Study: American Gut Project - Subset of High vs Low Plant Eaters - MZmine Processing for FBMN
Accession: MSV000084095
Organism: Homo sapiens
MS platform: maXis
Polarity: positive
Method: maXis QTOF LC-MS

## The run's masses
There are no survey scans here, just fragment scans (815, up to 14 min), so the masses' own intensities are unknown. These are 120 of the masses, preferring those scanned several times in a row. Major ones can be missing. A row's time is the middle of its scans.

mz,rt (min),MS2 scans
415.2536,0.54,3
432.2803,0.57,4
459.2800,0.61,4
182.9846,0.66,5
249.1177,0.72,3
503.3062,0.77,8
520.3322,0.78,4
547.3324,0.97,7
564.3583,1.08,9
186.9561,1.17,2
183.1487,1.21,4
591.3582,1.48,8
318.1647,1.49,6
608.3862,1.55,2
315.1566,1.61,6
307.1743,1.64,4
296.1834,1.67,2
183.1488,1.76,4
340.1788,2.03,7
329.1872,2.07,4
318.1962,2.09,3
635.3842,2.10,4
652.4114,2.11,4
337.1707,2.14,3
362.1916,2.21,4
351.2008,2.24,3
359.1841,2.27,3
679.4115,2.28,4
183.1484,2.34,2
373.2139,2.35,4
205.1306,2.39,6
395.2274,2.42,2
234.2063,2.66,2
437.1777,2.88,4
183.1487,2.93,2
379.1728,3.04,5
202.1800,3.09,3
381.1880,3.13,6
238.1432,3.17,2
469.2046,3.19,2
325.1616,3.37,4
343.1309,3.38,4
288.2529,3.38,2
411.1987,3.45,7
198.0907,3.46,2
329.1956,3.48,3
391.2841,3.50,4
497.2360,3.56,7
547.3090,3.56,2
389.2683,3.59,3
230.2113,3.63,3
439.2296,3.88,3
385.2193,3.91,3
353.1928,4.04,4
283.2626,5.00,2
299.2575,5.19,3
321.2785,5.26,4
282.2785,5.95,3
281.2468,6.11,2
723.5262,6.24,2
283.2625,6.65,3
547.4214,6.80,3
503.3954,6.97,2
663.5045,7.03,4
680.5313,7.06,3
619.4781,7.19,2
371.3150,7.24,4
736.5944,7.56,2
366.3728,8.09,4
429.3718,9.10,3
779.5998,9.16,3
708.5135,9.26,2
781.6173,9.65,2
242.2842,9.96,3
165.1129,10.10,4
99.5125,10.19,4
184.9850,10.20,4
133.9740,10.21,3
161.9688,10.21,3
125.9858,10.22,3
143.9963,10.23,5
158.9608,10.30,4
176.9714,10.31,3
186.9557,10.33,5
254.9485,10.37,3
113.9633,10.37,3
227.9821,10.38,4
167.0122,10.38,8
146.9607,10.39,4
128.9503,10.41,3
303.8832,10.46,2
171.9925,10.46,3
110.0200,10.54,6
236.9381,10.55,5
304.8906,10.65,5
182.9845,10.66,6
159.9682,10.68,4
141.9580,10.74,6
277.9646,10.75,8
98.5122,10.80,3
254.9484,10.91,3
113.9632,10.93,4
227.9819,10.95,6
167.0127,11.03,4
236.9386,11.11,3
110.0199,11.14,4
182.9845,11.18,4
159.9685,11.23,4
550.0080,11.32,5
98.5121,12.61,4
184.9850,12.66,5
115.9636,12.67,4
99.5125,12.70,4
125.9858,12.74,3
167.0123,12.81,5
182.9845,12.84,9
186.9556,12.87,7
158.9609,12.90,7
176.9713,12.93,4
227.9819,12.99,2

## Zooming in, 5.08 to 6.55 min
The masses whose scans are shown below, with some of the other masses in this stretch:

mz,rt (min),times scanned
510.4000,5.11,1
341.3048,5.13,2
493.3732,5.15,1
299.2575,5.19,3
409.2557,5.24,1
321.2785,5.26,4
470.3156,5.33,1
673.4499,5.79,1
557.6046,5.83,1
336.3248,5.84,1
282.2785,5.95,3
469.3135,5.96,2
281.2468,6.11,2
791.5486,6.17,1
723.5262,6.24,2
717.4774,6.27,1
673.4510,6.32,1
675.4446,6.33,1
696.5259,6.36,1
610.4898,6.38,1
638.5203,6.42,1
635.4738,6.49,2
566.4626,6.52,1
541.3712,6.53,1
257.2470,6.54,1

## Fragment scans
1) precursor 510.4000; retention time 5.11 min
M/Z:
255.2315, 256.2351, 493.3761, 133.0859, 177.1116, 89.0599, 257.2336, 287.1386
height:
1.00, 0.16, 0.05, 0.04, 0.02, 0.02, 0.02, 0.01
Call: [M+NH4]+ of C26H52O8; a weak lead is CCCCCCCCCCCCCC(=O)OCCOCCOCCOCCOCCOCCO or something close to it. (p = 0.60) Likely class: Fatty Acyls.

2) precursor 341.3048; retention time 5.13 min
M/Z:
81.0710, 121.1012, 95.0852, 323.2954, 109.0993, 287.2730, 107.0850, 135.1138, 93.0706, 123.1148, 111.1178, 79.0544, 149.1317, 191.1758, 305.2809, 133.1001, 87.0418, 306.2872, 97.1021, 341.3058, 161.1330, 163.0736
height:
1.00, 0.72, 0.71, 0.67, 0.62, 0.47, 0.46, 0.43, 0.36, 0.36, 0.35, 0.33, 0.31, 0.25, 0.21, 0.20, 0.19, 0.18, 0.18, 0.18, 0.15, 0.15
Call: Precursor loses 3 H2O to 287.2730. Peaks explained: 323.2954 C21H39O2+, 121.1012 C9H13+, 95.0852 C7H11+. C21H41O3+; most likely C21H40O3 as [M+H]+. No structure assigned. (p = 0.94).
Ranked candidates for C21H40O3 [M+H]+: henicosa-12,15-diene-1,2,4-triol, CCCCCC=CCC=CCCCCCCCC(O)CC(O)CO, p=0.27; henicosa-12,15-diene-1,2,3-triol, CCCCCC=CCC=CCCCCCCCCC(O)C(O)CO, p=0.05; not listed, p=0.68

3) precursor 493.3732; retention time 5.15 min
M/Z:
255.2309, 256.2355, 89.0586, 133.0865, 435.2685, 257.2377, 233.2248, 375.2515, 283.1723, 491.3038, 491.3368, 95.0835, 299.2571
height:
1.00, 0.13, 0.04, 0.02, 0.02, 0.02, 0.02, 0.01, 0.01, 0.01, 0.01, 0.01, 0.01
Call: Comes out with scan 1, and the two masses fit one molecule, C26H52O8, as [M+NH4]+ there and [M+H]+ here. [M+H]+ of C26H52O8; a weak lead is CCCCCCCCCCCCCC(=O)OCCOCCOCCOCCOCCOCCO or something close to it. (p = 0.68) Likely class: Fatty Acyls.

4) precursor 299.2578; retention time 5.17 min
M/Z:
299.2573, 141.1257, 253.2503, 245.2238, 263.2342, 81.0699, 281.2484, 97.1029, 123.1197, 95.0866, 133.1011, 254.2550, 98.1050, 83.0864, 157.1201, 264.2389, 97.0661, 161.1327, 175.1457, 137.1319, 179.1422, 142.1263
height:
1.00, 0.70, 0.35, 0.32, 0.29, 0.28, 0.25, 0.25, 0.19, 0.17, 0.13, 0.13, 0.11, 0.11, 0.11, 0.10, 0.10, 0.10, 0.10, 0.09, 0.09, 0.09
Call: Ion formula C18H35O3+; adduct and structure open. A better scan would help confirm this.

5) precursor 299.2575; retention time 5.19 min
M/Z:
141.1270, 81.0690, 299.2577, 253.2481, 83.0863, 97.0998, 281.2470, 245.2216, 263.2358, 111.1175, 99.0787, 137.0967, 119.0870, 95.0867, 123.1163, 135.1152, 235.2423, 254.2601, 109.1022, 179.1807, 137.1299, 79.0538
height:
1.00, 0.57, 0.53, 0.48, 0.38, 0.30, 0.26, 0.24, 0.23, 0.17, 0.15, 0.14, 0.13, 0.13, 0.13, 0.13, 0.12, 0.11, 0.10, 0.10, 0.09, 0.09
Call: Precursor loses H2O to 281.2470, 2 H2O to 263.2358, CH2O2 + H2O to 235.2423. Ion formula C18H35O3+; adduct and structure open. A better scan would help confirm this. (p = 0.97)

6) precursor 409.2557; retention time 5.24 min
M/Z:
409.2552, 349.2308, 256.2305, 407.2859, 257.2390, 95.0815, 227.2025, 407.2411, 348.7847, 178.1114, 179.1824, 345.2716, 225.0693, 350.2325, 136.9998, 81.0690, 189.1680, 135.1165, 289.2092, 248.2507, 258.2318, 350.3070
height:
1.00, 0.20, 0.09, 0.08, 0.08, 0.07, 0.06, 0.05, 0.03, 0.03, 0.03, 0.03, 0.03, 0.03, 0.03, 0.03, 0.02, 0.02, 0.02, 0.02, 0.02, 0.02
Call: Best ion formula, uncertain: C21H38NaO6+.

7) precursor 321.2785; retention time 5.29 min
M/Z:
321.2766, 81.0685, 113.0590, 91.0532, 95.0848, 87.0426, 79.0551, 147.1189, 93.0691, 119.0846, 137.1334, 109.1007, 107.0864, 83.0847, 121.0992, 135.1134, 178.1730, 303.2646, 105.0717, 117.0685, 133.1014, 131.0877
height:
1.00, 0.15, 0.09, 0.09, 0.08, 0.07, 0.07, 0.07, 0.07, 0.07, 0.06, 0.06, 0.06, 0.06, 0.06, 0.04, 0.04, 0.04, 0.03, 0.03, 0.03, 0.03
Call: Assigned ions: 113.0590 C6H9O2+, 91.0532 C7H7+. Ion formula C21H37O2+; adduct and structure open.

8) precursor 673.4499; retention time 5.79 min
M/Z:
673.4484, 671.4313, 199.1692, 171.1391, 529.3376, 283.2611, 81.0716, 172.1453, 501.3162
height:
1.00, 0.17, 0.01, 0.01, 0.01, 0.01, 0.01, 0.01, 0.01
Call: C34H66NaO11+; most likely C34H66O11 as [M+Na]+. No structure assigned.

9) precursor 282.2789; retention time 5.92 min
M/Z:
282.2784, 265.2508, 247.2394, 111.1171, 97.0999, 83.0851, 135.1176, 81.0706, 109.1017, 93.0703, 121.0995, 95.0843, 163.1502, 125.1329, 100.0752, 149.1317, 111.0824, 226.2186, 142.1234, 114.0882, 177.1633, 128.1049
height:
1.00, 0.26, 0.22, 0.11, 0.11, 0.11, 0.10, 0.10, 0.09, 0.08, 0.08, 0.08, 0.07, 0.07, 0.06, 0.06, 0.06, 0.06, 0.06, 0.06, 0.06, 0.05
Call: Precursor loses NH3 to 265.2508. Ion formula C18H36NO+; adduct and structure open. A better scan would help confirm this.

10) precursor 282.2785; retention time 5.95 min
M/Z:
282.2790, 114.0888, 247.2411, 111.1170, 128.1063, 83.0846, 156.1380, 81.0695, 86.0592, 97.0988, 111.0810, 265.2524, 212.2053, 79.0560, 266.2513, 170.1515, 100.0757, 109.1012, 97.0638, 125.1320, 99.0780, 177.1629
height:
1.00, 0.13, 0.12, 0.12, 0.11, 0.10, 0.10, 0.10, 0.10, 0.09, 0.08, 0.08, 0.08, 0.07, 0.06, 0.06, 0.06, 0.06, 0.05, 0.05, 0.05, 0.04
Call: Precursor loses NH3 to 265.2524, H2O + NH3 to 247.2411. Assigned product ions: 247.2411 C18H31+, 128.1063 C7H14NO+, 111.1170 C8H15+. Ion formula C18H36NO+; adduct and structure open. (p = 1.00)

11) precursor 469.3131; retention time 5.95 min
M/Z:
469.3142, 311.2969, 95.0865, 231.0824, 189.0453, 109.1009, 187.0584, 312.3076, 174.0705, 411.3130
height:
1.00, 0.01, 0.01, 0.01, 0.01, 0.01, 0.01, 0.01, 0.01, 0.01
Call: Best ion formula, uncertain: C24H46NaO7+.

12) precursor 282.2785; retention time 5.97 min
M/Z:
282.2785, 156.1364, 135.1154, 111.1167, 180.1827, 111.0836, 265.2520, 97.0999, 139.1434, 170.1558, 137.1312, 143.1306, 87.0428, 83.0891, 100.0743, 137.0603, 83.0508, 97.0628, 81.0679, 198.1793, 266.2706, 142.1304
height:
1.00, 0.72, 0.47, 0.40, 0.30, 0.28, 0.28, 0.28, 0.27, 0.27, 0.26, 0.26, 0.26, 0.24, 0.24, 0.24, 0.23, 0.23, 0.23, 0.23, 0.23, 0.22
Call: Precursor loses NH3 to 265.2520. Ion formula C18H36NO+; adduct and structure open. Much of the strong signal is not assigned to this ion.

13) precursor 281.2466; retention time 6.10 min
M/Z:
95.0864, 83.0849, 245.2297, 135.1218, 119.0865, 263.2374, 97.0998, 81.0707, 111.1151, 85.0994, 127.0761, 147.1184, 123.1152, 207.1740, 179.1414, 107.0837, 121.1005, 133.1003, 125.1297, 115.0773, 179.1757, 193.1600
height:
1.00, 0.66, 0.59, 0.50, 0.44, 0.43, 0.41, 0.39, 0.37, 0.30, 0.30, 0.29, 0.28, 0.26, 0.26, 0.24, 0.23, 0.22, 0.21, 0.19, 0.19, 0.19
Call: Ion formula C18H33O2+; adduct and structure open. A better scan would help confirm this.

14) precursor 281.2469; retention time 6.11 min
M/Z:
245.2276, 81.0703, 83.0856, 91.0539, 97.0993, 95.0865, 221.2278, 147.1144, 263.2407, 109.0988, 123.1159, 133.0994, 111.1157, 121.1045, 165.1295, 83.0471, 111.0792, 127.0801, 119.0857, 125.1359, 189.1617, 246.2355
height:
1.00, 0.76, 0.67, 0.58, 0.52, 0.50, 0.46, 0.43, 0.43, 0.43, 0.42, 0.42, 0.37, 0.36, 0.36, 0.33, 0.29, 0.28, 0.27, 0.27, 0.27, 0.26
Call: Assigned product ions: 123.1159 C9H15+, 91.0539 C7H7+, 83.0856 C6H11+, 81.0703 C6H9+. Ion formula C18H33O2+; adduct and structure open. Much of the strong signal is not assigned to this ion.

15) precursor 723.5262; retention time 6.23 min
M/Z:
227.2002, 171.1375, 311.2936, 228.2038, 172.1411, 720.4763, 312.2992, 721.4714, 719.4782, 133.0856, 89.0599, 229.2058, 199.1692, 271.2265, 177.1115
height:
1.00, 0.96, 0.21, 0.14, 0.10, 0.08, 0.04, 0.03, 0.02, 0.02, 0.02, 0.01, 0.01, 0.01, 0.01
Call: [M+H]+ of C38H74O12; a weak lead is CCCCCCCCCCCC(=O)OCCOCCOCCOCCOCCOCCOCCOCCOCCOC(=O)CCCCCCC or something close to it. (p = 0.67)

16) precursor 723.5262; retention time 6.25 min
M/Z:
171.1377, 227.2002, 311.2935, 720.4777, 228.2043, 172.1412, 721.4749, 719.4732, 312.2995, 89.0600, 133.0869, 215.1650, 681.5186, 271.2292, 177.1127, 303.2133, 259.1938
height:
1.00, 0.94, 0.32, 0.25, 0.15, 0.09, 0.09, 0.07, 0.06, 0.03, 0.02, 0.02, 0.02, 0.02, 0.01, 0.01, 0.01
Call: [M+H]+ of C38H74O12; a weak lead is CCCCCCCCCCCC(=O)OCCOCCOCCOCCOCCOCCOCCOCCOCCOC(=O)CCCCCCC or something close to it. (p = 0.67)

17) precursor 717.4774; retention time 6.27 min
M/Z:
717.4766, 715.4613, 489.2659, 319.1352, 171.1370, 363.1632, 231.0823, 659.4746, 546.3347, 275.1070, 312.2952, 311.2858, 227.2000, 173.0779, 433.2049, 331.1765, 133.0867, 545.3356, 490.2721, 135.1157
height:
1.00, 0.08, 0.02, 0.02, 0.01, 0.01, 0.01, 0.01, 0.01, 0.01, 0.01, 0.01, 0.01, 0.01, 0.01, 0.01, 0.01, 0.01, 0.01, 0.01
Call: Best ion formula, uncertain: C36H70NaO12+. A better scan would help confirm this. (p = 0.85)

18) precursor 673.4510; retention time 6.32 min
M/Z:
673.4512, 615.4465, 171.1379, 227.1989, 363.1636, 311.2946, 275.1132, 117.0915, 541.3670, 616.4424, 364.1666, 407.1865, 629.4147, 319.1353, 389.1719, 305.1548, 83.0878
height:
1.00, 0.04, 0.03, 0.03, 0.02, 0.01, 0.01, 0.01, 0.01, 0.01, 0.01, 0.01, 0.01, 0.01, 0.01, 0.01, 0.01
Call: Assigned ions: 311.2946 C20H39O2+, 227.1989 C14H27O2+, 171.1379 C10H19O2+. [M+Na]+ of C34H66O11; probably CCCCCCCCCCCCCCCCCC(=O)OCCOCCOCCOCCOCCOCCOCCOCC(=O)O or a near isomer. (p = 0.70)

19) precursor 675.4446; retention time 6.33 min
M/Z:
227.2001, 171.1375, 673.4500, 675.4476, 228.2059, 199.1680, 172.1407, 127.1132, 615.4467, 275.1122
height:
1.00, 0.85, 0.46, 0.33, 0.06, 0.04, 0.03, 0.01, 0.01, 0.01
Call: Best ion formula, uncertain: C34H66NaO11+. The selected precursor is its M+2 isotope peak. (p = 0.59)

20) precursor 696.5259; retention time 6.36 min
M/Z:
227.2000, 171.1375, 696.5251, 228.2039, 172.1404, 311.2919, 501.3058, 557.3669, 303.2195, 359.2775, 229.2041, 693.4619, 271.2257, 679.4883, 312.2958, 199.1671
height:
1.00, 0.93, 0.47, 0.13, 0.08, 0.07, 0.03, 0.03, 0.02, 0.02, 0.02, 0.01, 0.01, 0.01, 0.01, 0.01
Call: [M+NH4]+ of C36H70O11; a weak lead is CCCCCCCCCCCC(=O)OCCOCCOCCOCCOCCOCCOCCOCCOC(=O)CCCCCCC or something close to it. (p = 0.57) Likely class: Fatty Acyls.

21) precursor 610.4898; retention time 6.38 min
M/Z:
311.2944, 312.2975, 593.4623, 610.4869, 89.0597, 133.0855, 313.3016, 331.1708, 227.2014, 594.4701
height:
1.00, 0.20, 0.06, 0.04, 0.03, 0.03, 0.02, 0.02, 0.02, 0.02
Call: [M+NH4]+ of C32H64O9; a weak lead is CCCCCCCCCCCCCCCCCC(=O)OCCOCCOCCOCCOCCOCCOCCO or something close to it. (p = 0.58) Likely class: Fatty Acyls.

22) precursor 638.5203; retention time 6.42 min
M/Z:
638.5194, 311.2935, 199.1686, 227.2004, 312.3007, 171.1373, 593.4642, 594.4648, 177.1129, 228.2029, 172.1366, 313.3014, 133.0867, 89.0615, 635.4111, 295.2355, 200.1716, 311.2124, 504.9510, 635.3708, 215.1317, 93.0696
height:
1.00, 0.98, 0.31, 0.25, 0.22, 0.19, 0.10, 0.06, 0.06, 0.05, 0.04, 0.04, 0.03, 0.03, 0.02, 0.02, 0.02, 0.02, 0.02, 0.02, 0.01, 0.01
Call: Precursor loses C2H7N to 593.4642. [M+NH4]+ of C34H68O9; probably CCCCCCCCCCCCCCCCCC(=O)OCCOCCOCCOCCOCCOCCOCCOCC or a near isomer. (p = 0.71)

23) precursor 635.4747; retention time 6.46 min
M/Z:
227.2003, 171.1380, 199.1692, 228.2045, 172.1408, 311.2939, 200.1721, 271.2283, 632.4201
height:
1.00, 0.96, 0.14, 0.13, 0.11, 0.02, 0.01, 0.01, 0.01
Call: Fragments: 227.2003 C14H27O2+, 199.1692 C12H23O2+, 171.1380 C10H19O2+. [M+H]+ of C34H66O10; a weak lead is CCCCCCCCCCCC(=O)OCCOCCOCCOCCOCCOCCOCCOC(=O)CCCCCCC or something close to it. (p = 0.69)

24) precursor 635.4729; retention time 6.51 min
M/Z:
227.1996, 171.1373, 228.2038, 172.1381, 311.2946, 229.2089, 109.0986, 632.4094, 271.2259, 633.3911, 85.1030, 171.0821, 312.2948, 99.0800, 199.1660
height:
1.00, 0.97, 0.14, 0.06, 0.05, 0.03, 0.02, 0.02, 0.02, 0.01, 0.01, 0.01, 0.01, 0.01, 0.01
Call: [M+H]+ of C34H66O10; a weak lead is CCCCCCCCCCCC(=O)OCCOCCOCCOCCOCCOCCOCCOC(=O)CCCCCCC or something close to it. (p = 0.69)

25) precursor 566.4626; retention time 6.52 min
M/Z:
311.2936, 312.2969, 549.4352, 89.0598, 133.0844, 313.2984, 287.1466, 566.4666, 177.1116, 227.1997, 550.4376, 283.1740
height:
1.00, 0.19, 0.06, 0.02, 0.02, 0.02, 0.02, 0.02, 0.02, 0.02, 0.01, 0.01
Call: [M+NH4]+ of C30H60O8; probably CCCCCCCCCCCCCCCCCC(=O)OCCOCCOCCOCCOCCOCCO or a near isomer. (p = 0.72) Likely class: Fatty Acyls.

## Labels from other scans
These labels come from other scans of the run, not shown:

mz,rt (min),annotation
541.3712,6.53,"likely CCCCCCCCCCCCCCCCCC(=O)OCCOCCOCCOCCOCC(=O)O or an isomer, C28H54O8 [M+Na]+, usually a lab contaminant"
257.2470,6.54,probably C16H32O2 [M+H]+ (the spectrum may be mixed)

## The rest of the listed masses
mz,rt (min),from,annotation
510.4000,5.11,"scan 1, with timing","probably [M+NH4]+ of the molecule that gives 493.3732 (tentatively CCCCCCCCCCCCCC(=O)OCCOCCOCCOCCOCCOCCO or an isomer), usually a lab contaminant"
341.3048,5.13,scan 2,probably C21H40O3 [M+H]+
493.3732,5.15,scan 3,"tentatively CCCCCCCCCCCCCC(=O)OCCOCCOCCOCCOCCOCCO or an isomer, C26H52O8 [M+H]+, usually a lab contaminant"
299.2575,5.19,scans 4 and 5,probably C18H35O3+
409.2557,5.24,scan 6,tentatively C21H38NaO6+
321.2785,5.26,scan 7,probably C21H37O2+
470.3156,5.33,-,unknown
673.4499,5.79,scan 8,probably C34H66O11 [M+Na]+
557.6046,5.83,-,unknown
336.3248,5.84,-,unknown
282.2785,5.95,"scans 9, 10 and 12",probably C18H36NO+
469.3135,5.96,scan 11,tentatively C24H46NaO7+
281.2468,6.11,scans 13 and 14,probably C18H33O2+
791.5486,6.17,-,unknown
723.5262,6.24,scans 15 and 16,"tentatively CCCCCCCCCCCC(=O)OCCOCCOCCOCCOCCOCCOCCOCCOCCOC(=O)CCCCCCC or an isomer, C38H74O12 [M+H]+, usually a lab contaminant"
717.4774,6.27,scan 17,tentatively C36H70NaO12+
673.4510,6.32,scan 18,"likely CCCCCCCCCCCCCCCCCC(=O)OCCOCCOCCOCCOCCOCCOCCOCC(=O)O or an isomer, C34H66O11 [M+Na]+, usually a lab contaminant"
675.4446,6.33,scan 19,perhaps an isotope peak of C34H66NaO11+
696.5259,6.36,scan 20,"tentatively CCCCCCCCCCCC(=O)OCCOCCOCCOCCOCCOCCOCCOCCOC(=O)CCCCCCC or an isomer, C36H70O11 [M+NH4]+, usually a lab contaminant"
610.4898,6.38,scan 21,"tentatively CCCCCCCCCCCCCCCCCC(=O)OCCOCCOCCOCCOCCOCCOCCO or an isomer, C32H64O9 [M+NH4]+, usually a lab contaminant"
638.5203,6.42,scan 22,"likely CCCCCCCCCCCCCCCCCC(=O)OCCOCCOCCOCCOCCOCCOCCOCC or an isomer, C34H68O9 [M+NH4]+, usually a lab contaminant"
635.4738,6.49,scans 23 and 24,"tentatively CCCCCCCCCCCC(=O)OCCOCCOCCOCCOCCOCCOCCOC(=O)CCCCCCC or an isomer, C34H66O10 [M+H]+, usually a lab contaminant"
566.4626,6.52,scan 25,"likely CCCCCCCCCCCCCCCCCC(=O)OCCOCCOCCOCCOCCOCCO or an isomer, C30H60O8 [M+NH4]+, usually a lab contaminant"

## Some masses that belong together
- At 5.15 min, 2 masses probably come from one molecule, tentatively CCCCCCCCCCCCCC(=O)OCCOCCOCCOCCOCCOCCO or an isomer (C26H52O8), usually a lab contaminant: 493.3732 [M+H]+ and 510.4000 [M+NH4]+.